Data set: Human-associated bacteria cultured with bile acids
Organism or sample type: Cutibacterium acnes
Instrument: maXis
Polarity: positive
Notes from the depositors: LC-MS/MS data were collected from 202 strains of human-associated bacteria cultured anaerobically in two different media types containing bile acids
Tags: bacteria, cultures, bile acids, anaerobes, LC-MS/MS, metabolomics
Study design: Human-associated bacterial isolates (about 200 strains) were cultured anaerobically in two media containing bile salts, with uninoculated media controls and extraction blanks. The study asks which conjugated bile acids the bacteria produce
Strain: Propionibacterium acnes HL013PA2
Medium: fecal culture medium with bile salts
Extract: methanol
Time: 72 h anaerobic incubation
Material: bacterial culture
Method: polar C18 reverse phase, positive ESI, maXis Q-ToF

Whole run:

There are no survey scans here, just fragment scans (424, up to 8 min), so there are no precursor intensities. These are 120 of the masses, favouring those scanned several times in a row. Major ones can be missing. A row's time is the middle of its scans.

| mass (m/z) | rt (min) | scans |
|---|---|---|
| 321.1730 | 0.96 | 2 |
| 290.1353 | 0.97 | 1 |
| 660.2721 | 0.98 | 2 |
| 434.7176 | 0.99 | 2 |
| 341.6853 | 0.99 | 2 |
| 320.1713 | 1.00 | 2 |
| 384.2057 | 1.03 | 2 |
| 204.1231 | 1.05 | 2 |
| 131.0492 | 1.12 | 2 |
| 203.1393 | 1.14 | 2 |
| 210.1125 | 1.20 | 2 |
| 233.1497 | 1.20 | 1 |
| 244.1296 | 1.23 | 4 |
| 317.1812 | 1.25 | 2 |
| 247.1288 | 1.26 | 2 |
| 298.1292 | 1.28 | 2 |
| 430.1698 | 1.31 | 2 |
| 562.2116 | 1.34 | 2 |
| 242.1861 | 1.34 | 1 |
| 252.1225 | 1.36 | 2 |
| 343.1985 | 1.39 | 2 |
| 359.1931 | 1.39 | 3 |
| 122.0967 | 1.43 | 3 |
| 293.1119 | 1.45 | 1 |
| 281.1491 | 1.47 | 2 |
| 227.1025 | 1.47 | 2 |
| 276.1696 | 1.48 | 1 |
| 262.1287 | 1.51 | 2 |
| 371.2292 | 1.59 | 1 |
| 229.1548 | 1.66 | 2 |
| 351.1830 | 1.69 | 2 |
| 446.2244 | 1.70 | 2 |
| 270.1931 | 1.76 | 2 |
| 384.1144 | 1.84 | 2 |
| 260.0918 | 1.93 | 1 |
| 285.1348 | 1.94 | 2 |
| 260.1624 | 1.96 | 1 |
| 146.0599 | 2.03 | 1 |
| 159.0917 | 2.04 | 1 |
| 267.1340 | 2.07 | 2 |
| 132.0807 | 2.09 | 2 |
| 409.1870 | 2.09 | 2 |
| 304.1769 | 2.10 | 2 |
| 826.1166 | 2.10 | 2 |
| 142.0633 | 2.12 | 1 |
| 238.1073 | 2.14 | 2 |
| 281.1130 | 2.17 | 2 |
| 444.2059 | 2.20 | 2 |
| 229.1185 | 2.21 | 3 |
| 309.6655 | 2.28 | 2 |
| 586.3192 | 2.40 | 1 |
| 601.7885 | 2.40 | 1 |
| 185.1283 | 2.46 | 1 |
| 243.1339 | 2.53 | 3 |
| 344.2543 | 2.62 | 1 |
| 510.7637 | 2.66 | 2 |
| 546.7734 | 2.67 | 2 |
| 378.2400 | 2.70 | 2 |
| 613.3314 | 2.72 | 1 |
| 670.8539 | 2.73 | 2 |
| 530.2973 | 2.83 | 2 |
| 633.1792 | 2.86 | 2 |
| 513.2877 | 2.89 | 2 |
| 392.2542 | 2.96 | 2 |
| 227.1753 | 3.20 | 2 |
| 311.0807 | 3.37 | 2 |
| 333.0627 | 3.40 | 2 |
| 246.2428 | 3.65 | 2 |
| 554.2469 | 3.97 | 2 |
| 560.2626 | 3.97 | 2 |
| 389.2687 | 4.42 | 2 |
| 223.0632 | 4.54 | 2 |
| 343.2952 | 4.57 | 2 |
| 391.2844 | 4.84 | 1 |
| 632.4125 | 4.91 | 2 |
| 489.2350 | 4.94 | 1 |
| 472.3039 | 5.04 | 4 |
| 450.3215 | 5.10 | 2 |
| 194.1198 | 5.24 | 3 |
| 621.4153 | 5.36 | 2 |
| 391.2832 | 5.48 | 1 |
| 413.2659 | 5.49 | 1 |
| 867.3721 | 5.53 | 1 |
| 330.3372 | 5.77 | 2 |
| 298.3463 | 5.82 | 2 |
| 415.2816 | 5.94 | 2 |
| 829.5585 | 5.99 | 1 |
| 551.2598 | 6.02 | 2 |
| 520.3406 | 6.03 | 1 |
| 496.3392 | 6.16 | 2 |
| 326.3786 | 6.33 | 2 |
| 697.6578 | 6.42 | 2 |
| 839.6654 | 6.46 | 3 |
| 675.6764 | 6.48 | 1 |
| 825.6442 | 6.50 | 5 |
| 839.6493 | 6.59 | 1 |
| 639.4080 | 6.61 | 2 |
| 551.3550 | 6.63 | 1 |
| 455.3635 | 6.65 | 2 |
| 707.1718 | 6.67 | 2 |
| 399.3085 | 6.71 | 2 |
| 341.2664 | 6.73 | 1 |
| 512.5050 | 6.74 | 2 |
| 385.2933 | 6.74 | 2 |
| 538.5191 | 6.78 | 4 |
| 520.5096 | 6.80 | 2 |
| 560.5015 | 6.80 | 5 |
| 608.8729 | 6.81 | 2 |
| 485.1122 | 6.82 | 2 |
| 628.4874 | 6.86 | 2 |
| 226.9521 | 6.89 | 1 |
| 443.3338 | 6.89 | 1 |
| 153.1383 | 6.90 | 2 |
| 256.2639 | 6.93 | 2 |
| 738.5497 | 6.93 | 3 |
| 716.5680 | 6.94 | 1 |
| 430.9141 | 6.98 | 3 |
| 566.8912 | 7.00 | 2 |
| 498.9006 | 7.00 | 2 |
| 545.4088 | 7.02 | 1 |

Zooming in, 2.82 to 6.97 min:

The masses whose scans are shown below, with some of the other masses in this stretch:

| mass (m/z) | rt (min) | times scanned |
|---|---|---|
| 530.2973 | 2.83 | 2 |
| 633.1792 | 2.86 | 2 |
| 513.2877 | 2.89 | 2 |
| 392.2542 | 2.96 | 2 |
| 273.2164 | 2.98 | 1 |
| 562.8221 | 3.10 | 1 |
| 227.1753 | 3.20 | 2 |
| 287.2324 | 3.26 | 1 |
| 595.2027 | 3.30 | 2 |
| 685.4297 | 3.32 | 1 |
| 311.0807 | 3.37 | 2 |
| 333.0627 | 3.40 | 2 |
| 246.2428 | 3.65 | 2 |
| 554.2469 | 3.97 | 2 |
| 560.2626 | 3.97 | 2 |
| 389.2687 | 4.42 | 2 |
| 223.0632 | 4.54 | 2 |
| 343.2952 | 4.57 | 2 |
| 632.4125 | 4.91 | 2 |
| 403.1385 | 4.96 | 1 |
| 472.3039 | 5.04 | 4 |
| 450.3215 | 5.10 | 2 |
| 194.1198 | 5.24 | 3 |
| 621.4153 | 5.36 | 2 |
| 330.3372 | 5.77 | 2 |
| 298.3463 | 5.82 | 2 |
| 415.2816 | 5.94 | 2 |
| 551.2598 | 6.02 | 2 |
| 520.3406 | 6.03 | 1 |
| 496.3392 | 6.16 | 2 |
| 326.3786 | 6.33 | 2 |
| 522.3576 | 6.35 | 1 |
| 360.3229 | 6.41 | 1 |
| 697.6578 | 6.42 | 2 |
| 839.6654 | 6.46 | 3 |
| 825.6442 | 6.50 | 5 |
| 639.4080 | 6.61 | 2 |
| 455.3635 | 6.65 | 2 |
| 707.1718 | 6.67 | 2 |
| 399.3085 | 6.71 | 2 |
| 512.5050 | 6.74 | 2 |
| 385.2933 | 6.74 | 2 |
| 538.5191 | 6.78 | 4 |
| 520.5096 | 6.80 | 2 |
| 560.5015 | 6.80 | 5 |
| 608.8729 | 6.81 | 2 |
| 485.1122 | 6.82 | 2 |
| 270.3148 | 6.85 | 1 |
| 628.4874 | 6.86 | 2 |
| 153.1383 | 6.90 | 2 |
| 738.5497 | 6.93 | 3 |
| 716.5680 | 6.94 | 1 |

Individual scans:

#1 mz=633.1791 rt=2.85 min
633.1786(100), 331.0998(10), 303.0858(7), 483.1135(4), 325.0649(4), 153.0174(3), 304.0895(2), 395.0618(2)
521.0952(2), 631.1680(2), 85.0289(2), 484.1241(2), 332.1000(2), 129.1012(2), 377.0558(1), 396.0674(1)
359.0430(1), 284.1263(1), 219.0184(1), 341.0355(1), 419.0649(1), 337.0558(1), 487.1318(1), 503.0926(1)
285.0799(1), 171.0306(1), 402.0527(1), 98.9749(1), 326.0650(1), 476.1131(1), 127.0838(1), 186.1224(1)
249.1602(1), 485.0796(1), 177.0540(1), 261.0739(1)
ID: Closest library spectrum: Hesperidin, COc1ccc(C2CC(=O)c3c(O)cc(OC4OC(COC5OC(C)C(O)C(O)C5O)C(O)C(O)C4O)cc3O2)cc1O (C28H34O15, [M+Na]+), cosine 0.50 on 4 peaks; too weak to name it. No formula scored well. Low-mass fragments fit 85.0289 C4H5O2+.

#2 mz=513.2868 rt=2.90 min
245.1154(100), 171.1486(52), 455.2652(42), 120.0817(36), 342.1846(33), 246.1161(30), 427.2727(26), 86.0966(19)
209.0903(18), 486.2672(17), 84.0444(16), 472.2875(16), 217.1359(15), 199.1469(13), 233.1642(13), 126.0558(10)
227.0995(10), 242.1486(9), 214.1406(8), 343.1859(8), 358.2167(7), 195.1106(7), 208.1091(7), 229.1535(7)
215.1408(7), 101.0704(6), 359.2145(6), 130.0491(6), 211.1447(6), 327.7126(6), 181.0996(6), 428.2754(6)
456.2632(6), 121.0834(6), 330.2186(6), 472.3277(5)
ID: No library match. No formula scored well. Low-mass fragments fit 130.0491 C5H8NO3+, 126.0558 C6H8NO2+, 120.0817 C8H10N+, 101.0704 C4H9N2O+, 86.0966 C5H12N+, 84.0444 C4H6NO+.

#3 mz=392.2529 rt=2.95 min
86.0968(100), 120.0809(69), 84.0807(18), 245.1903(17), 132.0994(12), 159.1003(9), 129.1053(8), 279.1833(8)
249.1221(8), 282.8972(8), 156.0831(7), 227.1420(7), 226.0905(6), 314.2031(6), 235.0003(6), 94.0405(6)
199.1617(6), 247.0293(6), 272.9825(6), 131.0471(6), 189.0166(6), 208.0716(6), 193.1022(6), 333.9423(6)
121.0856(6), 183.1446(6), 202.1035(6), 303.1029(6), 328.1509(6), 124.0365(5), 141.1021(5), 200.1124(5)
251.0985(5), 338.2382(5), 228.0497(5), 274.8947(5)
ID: C21H34N3O4+; most likely C21H33N3O4 as [M+H]+. No structure assigned.
Possible structures for C21H33N3O4 [M+H]+ (probability): 0.15 Leu-Leu-Phe, CC(C)CC(N)C(=O)NC(CC(C)C)C(=O)NC(Cc1ccccc1)C(=O)O; 0.13 Leu-Phe-Leu, CC(C)CC(N)C(=O)NC(Cc1ccccc1)C(=O)NC(CC(C)C)C(=O)O; 0.11 Leu-Phe-Ile, CCC(C)C(NC(=O)C(Cc1ccccc1)NC(=O)C(N)CC(C)C)C(=O)O; 0.06 Ile-Phe-Leu, CCC(C)C(N)C(=O)NC(Cc1ccccc1)C(=O)NC(CC(C)C)C(=O)O; 0.06 CCCCC(NC(=O)C(Cc1ccccc1)NC(=O)C(N)CC(C)C)C(=O)O; 0.49 other
Annotated peaks: 84.0807 = C5H10N+; 86.0968 = C5H12N+; 94.0405 = C4H4N3+; 120.0809 = C8H10N+; 141.1021 = C7H13N2O+; 193.1022 = C15H13+; 208.0716 = C9H10N3O3+; 245.1903 = C17H25O+; 249.1221 = C13H17N2O3+

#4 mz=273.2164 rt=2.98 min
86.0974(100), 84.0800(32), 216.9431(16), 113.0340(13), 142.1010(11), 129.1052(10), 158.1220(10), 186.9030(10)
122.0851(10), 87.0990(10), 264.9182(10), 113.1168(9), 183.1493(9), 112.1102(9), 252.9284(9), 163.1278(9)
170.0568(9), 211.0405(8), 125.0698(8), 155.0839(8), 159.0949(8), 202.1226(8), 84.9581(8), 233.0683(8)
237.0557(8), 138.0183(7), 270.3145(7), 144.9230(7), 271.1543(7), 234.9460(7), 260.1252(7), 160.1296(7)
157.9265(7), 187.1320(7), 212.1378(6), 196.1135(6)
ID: C14H29N2O3+; most likely C14H28N2O3 as [M+H]+. No structure assigned. This scan alone may not settle the call.
Annotated peaks: 84.0800 = C5H10N+; 86.0974 = C5H12N+; 113.0340 = C4H5N2O2+; 183.1493 = C10H19N2O+ (loss of C4H10O2); 187.1320 = C10H19O3+ (loss of C4H10N2)

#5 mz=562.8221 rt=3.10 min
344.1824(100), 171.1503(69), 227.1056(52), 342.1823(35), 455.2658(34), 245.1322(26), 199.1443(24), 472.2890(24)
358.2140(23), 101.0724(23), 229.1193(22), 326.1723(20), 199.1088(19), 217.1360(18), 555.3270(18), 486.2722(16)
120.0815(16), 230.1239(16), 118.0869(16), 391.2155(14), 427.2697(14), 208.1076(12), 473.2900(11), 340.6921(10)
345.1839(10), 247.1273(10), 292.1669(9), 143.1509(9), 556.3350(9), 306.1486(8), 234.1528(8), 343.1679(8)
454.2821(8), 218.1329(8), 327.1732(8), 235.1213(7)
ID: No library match. No formula scored well. Low-mass fragments fit 120.0815 C8H10N+, 118.0869 C5H12NO2+.

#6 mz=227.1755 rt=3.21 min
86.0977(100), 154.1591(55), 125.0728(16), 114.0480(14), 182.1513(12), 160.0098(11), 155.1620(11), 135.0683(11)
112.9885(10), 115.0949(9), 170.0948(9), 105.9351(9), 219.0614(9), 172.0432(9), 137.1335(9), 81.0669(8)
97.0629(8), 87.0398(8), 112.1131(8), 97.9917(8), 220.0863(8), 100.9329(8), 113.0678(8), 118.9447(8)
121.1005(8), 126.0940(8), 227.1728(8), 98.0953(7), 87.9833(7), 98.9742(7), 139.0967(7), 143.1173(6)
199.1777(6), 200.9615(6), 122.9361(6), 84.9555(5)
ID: Composition C12H23N2O2+; not identified further.

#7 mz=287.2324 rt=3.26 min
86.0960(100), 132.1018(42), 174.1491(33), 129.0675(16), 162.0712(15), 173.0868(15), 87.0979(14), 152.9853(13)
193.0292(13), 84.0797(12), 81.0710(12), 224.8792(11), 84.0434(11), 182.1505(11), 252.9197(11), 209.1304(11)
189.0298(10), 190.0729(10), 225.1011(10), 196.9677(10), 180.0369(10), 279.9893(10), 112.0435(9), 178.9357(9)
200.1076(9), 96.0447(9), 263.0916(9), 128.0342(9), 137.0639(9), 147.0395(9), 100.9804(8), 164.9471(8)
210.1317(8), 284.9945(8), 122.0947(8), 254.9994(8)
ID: Ion formula probably C15H31N2O3+. Class: Carboxylic acids and derivatives.
Possible structures for C15H30N2O3 [M+H]+ (probability): 0.12 4-methyl-2-(octan-2-ylcarbamoylamino)pentanoic acid, CCCCCCC(C)NC(=O)NC(CC(C)C)C(=O)O; 0.07 4-methyl-2-(octylcarbamoylamino)pentanoic acid, CCCCCCCCNC(=O)NC(CC(C)C)C(=O)O; 0.81 other
Annotated peaks: 84.0434 = C4H6NO+; 86.0960 = C5H12N+; 96.0447 = C5H6NO+; 128.0342 = C5H6NO3+; 132.1018 = C6H14NO2+; 174.1491 = C9H20NO2+

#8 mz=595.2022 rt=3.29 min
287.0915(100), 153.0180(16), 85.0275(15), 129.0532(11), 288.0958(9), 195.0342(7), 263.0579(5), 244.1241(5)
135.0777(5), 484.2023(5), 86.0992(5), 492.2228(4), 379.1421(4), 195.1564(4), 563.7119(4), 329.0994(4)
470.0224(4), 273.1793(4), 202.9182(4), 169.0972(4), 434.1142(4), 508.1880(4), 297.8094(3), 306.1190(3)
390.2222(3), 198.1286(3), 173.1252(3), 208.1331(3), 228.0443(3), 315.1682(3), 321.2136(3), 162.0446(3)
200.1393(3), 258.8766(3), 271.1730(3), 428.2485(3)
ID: C28H35O14+; most likely C28H34O14 as [M+H]+. No structure assigned. Class: Flavonoids.
Possible structures for C28H34O14 [M+H]+ (probability): 0.11 isosakuranetin-7-O-neohesperidoside, COc1ccc(C2CC(=O)c3c(O)cc(OC4OC(CO)C(O)C(O)C4OC4OC(C)C(O)C(O)C4O)cc3O2)cc1; 0.89 other
Annotated peaks: 85.0275 = C4H5O2+; 153.0180 = C7H5O4+; 287.0915 = C16H15O5+

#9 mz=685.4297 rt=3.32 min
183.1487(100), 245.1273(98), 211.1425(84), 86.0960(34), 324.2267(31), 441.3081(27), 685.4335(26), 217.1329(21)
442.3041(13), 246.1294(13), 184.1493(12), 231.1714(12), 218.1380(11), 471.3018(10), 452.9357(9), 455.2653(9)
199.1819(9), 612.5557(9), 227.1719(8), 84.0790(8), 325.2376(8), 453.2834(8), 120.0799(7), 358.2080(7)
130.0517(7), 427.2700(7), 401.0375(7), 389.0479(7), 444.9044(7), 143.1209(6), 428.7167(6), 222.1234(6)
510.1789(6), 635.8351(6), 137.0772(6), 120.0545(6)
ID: C36H57N6O7+; most likely C36H56N6O7 as [M+H]+. No structure assigned. Class: Polypeptides.
Annotated peaks: 86.0960 = C5H12N+; 120.0799 = C8H10N+; 183.1487 = C10H19N2O+; 211.1425 = C9H17N5O+•; 217.1329 = C13H17N2O+; 218.1380 = C10H20NO4+; 222.1234 = C11H16N3O2+; 231.1714 = C11H23N2O3+; 358.2080 = C15H28N5O5+; 441.3081 = C22H41N4O5+; 455.2653 = C25H35N4O4+; 685.4335 = C36H57N6O7+ (precursor)

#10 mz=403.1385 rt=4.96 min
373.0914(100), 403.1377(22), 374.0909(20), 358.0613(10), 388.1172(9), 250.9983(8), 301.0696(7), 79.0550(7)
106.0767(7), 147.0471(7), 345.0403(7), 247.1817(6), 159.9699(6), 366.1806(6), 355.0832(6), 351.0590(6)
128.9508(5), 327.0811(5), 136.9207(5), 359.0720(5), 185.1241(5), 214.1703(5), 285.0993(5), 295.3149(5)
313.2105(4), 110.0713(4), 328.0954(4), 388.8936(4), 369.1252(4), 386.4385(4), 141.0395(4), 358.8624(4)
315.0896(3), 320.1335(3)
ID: C21H23O8+; most likely C21H22O8 as [M+H]+. No structure assigned. Class: Flavonoids.
Possible structures for C21H22O8 [M+H]+ (probability): 0.07 Hexamethylquercetagetin, COc1ccc(-c2oc3cc(OC)c(OC)c(OC)c3c(=O)c2OC)cc1OC; 0.06 Nobiletin, COc1ccc(-c2cc(=O)c3c(OC)c(OC)c(OC)c(OC)c3o2)cc1OC; 0.05 COc1ccc(OC)c(-c2cc(=O)c3c(OC)c(OC)c(OC)c(OC)c3o2)c1; 0.82 other
Annotated peaks: 79.0550 = C6H7+; 301.0696 = C16H13O6+; 355.0832 = C19H15O7+; 373.0914 = C19H17O8+ (loss of C2H6); 403.1377 = C21H23O8+ (precursor)

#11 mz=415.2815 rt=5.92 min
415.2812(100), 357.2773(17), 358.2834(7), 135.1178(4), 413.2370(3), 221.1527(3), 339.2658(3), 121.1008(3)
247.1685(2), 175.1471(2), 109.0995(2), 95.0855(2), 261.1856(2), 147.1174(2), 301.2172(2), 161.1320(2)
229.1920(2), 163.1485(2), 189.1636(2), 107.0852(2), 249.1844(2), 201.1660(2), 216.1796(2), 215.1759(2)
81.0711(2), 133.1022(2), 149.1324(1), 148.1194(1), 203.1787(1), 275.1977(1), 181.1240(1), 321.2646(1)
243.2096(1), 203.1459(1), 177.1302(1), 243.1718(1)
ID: C24H40O4, [M+Na]+: ChenoDeoxyCholic acid or an isomer (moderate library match). CC(CCC(=O)O)C1CCC2C3C(O)CC4CC(O)CCC4(C)C3CCC12C The isomer Isodeoxycholic acid (CC(CCC(=O)O)C1CCC2C3C(O)CC4CCCCC4(C)C3CC(O)C12C) fits about as well. Class: Steroids and steroid derivatives.
Annotated peaks: 95.0855 = C7H11+; 107.0852 = C8H11+; 121.1008 = C9H13+; 133.1022 = C10H13+; 135.1178 = C10H15+; 147.1174 = C11H15+; 149.1324 = C11H17+; 161.1320 = C12H17+; 163.1485 = C12H19+; 175.1471 = C13H19+; 189.1636 = C14H21+; 203.1787 = C15H23+; 221.1527 = C14H21O2+; 247.1685 = C16H23O2+; 249.1844 = C16H25O2+; 261.1856 = C17H25O2+; 275.1977 = C16H28NaO2+; 301.2172 = C20H29O2+; 415.2812 = C24H40NaO4+ (precursor)

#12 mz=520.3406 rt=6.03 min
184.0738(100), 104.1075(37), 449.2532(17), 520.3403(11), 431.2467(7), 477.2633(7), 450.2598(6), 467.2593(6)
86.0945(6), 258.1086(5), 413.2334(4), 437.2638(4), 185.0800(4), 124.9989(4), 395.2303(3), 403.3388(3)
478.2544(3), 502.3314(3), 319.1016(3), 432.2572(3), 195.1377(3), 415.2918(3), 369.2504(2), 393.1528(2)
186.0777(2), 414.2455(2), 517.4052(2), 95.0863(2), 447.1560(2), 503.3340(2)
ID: [M+H]+ of LPC 18:2, C26H50NO7P (rule-based lipid annotation). The chain is known only by its carbons and double bonds.
Annotated peaks: 104.1075 = C5H14NO+; 184.0738 = C5H15NO4P+; 437.2638 = C21H42O7P+ (loss of C5H9N); 450.2598 = C21H41NO7P+ (loss of C5H10); 520.3403 = C26H51NO7P+ (precursor)

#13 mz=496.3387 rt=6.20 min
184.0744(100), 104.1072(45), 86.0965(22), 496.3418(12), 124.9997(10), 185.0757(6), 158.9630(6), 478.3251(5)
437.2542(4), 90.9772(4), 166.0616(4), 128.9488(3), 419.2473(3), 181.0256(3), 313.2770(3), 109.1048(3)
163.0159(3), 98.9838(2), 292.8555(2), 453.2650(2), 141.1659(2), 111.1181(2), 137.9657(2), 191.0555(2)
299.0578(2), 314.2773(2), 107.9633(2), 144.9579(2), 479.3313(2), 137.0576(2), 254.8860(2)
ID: [M+H]+ of LPC 16:0, C24H50NO7P (rule-based lipid annotation). The spectrum gives chain length, not branching or attachment site.
Annotated peaks: 86.0965 = C5H12N+; 104.1072 = C5H14NO+; 124.9997 = C2H6O4P+; 184.0744 = C5H15NO4P+; 496.3418 = C24H51NO7P+ (precursor)

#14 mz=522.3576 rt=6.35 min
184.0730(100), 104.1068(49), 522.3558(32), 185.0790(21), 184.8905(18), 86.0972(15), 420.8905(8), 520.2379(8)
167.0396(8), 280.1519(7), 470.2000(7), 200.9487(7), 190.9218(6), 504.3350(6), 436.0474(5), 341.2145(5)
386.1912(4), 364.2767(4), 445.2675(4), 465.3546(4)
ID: Fragments are those of a lysophosphatidylcholine. Mass fits LPC 18:1, C26H52NO7P, as [M+H]+.
Annotated peaks: 86.0972 = C5H12N+; 104.1068 = C5H14NO+; 184.0730 = C5H15NO4P+; 522.3558 = C26H53NO7P+ (precursor)

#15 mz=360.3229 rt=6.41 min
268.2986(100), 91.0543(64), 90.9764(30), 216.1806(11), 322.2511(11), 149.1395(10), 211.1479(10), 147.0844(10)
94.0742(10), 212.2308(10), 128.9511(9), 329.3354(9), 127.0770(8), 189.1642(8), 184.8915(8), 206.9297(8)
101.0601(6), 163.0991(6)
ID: C22H43NNaO+; most likely C22H43NO as [M+Na]+. No structure assigned. This ion alone may not settle the call.
Annotated peaks: 91.0543 = C7H7+; 189.1642 = C14H21+; 268.2986 = C18H38N+ (loss of C4H5NaO)

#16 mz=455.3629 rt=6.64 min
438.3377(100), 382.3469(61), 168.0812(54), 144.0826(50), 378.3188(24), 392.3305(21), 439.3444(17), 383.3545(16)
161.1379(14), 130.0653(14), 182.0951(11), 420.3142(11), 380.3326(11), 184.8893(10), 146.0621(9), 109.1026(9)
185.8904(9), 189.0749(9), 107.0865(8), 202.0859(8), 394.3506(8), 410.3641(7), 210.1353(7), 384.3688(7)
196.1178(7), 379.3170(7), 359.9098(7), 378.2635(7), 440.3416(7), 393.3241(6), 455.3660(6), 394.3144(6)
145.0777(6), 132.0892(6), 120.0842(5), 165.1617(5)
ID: C29H47N2O2+; most likely C29H46N2O2 as [M+H]+. No structure assigned.
Possible structures for C29H46N2O2 [M+H]+ (probability): 0.20 CCCCCCCCCCCCCCCCCC1NC(C(=O)O)Cc2c1[nH]c1ccccc21 (in silico); 0.80 other
Annotated peaks: 107.0865 = C8H11+; 130.0653 = C9H8N+; 168.0812 = C12H10N+; 202.0859 = C12H12NO2+; 380.3326 = C27H42N+ (loss of C2H5NO2); 382.3469 = C27H44N+ (loss of C2H3NO2); 383.3545 = C27H45N+•; 392.3305 = C28H42N+ (loss of CH5NO2); 438.3377 = C29H44NO2+ (loss of NH3); 439.3444 = C29H45NO2+•; 455.3660 = C29H47N2O2+ (precursor)

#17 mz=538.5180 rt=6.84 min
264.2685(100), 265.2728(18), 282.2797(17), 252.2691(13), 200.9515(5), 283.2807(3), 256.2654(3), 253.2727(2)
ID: ceramide; Cer 18:1;O2/16:0; C34H67NO3; [M+H]+.
Annotated peaks: 252.2691 = C17H34N+; 264.2685 = C18H34N+; 282.2797 = C18H36NO+

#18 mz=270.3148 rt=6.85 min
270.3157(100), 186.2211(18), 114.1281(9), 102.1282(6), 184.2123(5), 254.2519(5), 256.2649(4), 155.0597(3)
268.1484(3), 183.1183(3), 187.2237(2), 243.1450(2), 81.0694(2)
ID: Composition C18H40N+; not identified further. Class: Organonitrogen compounds.
Annotated peaks: 102.1282 = C6H16N+; 114.1281 = C7H16N+; 186.2211 = C12H28N+ (loss of C6H12); 270.3157 = C18H40N+ (precursor)

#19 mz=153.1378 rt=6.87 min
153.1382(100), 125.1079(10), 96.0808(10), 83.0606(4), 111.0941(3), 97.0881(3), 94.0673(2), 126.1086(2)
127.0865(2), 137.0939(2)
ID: Composition C9H17N2+; not identified further. Class: Azepanes.
Annotated peaks: 83.0606 = C4H7N2+ (loss of C5H10); 96.0808 = C6H10N+ (loss of C3H7N); 125.1079 = C7H13N2+ (loss of C2H4); 153.1382 = C9H17N2+ (precursor)

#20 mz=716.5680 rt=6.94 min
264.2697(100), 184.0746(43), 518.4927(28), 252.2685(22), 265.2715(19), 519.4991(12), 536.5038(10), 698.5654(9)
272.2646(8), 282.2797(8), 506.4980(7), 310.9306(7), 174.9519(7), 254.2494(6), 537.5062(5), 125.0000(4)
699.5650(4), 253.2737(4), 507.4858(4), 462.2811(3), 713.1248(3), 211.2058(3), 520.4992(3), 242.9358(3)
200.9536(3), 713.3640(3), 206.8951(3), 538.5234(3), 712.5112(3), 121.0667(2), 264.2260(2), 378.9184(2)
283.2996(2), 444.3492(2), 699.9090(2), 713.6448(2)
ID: [M+H]+ of C40H77NO9. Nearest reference: HexCer 34:1;O3; the fit is partial. (hexosylceramide).
Annotated peaks: 184.0746 = C12H10NO+; 252.2685 = C17H34N+; 254.2494 = C16H32NO+; 264.2697 = C18H34N+; 282.2797 = C18H36NO+; 518.4927 = C34H64NO2+; 536.5038 = C34H66NO3+

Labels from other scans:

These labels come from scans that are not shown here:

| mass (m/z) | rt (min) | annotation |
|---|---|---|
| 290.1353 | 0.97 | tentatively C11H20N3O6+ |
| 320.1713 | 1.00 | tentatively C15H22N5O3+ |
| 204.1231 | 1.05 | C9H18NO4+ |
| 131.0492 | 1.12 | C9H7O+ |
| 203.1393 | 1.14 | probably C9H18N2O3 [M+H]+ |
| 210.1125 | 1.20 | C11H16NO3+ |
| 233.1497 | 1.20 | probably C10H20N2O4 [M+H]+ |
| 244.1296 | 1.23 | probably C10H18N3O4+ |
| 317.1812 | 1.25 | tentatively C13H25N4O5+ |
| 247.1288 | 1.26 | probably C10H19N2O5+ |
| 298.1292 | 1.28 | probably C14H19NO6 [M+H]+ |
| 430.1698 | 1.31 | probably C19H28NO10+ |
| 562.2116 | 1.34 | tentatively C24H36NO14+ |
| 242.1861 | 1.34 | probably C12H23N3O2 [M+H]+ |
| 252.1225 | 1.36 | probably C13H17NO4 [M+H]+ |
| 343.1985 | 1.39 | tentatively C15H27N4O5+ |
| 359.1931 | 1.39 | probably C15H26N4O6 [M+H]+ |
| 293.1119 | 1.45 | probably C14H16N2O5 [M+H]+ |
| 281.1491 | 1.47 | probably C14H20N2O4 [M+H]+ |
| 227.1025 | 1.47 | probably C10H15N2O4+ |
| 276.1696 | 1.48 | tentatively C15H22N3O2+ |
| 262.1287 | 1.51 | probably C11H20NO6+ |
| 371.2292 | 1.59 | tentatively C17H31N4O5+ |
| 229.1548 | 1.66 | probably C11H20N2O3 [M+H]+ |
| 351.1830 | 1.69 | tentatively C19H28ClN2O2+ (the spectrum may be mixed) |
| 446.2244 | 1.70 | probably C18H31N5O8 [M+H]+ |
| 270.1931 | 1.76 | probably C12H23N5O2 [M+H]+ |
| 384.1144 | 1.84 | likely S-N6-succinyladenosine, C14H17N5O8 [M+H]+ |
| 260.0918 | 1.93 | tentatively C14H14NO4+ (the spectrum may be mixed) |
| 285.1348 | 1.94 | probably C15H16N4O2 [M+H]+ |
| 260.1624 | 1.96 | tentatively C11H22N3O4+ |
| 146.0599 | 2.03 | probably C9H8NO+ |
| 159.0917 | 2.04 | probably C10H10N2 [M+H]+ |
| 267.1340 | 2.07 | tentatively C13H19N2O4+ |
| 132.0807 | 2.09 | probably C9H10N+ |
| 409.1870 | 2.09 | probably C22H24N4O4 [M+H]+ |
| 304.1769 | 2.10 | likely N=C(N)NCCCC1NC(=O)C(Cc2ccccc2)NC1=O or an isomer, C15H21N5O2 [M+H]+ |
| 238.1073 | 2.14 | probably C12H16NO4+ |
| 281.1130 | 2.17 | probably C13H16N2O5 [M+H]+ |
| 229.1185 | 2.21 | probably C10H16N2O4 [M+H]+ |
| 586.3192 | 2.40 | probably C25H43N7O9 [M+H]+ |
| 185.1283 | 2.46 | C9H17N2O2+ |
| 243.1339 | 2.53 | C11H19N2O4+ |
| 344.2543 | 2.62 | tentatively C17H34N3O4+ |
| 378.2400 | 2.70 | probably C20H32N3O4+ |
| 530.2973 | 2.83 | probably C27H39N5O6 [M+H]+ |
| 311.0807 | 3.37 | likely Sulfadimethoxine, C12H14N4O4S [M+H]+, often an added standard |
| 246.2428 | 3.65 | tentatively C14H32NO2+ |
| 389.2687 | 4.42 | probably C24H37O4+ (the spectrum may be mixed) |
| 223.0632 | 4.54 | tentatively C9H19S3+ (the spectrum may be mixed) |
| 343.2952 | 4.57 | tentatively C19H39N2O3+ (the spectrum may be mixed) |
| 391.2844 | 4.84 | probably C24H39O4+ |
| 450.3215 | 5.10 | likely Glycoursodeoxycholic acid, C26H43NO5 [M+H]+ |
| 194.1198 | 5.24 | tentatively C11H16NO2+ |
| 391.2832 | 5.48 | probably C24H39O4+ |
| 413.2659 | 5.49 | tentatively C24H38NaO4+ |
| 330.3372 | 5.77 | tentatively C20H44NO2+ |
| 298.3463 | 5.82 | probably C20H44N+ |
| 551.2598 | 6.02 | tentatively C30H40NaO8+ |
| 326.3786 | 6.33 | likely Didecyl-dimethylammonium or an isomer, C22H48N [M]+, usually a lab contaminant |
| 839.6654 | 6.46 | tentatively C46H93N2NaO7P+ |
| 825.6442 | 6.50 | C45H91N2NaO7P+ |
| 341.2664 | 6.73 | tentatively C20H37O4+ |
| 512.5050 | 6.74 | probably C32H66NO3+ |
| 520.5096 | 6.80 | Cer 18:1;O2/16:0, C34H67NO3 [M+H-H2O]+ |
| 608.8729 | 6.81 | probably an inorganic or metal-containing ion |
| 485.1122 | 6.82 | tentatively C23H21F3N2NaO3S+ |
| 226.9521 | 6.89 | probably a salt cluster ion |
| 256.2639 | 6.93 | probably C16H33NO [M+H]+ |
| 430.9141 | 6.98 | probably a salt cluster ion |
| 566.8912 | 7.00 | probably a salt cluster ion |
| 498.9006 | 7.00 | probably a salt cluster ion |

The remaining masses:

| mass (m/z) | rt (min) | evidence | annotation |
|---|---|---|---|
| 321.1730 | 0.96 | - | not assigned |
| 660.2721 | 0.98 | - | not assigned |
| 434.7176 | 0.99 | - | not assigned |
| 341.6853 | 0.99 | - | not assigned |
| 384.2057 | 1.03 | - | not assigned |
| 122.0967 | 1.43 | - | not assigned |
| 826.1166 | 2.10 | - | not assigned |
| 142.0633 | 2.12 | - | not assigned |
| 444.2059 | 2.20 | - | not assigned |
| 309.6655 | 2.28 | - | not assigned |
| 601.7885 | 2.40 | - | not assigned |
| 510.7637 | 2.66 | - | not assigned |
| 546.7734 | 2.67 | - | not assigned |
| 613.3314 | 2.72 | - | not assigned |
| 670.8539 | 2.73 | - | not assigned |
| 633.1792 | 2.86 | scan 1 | not assigned |
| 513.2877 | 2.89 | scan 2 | not assigned |
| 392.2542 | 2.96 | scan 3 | probably C21H33N3O4 [M+H]+ |
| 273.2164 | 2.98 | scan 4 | probably C14H28N2O3 [M+H]+ |
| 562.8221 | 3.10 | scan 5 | not assigned |
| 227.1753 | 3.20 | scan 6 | probably C12H23N2O2+ |
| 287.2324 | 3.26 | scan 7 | tentatively C15H31N2O3+ |
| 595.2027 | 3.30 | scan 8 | probably C28H34O14 [M+H]+ |
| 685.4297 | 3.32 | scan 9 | probably C36H56N6O7 [M+H]+ |
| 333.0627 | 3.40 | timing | probably [M+Na]+ of the molecule that gives 311.0807 (likely Sulfadimethoxine), often an added standard |
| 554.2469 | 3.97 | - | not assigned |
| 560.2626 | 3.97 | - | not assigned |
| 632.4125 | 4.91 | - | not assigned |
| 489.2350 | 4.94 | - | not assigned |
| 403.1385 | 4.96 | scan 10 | probably C21H22O8 [M+H]+ |
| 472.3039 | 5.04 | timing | probably [M+Na]+ of the molecule that gives 450.3215 (likely Glycoursodeoxycholic acid) |
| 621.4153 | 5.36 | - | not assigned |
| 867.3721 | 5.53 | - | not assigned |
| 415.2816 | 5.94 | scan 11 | tentatively ChenoDeoxyCholic acid or an isomer, C24H40O4 [M+Na]+ |
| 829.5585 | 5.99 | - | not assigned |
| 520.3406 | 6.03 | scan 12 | LPC 18:2, C26H50NO7P [M+H]+ |
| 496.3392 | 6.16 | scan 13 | LPC 16:0, C24H50NO7P [M+H]+ |
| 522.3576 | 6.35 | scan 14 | LPC 18:1, C26H52NO7P [M+H]+ |
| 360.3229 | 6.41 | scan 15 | probably C22H43NO [M+Na]+ |
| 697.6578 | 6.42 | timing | probably [2M+Na]+ of the molecule that gives 360.3229 (C22H43NO) |
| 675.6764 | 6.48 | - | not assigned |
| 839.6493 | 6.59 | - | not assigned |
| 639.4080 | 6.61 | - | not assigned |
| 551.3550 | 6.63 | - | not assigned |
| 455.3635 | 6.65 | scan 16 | probably C29H46N2O2 [M+H]+ |
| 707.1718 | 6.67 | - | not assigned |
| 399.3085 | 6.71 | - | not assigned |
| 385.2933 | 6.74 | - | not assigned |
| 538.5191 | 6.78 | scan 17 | Cer 18:1;O2/16:0, C34H67NO3 [M+H]+ |
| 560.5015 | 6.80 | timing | probably [M+Na]+ of the molecule that gives 538.5191 (Cer 18:1;O2/16:0) |
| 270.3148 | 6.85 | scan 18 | C18H40N+ |
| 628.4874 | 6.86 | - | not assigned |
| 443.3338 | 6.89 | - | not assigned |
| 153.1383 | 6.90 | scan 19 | C9H17N2+ |
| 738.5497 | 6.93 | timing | probably [M+Na]+ of the molecule that gives 716.5680 (tentatively HexCer 34:1;O3 or an isomer) |
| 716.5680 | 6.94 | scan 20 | tentatively HexCer 34:1;O3 or an isomer, C40H77NO9 [M+H]+ |
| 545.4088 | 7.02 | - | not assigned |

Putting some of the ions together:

- At 3.37 min, 2 masses probably come from one molecule, likely Sulfadimethoxine (C12H14N4O4S), often an added standard: 311.0807 [M+H]+ and 333.0627 [M+Na]+.
- At 5.10 min, 2 masses probably come from one molecule, likely Glycoursodeoxycholic acid (C26H43NO5): 450.3215 [M+H]+ and 472.3039 [M+Na]+.
- At 6.41 min, 2 masses probably come from one molecule, C22H43NO: 360.3229 [M+Na]+ and 697.6578 [2M+Na]+.
- At 6.78 min, 2 masses probably come from one molecule, Cer 18:1;O2/16:0 (C34H67NO3): 538.5191 [M+H]+ and 560.5015 [M+Na]+.
- At 6.94 min, 2 masses probably come from one molecule, tentatively HexCer 34:1;O3 or an isomer (C40H77NO9): 716.5680 [M+H]+ and 738.5497 [M+Na]+.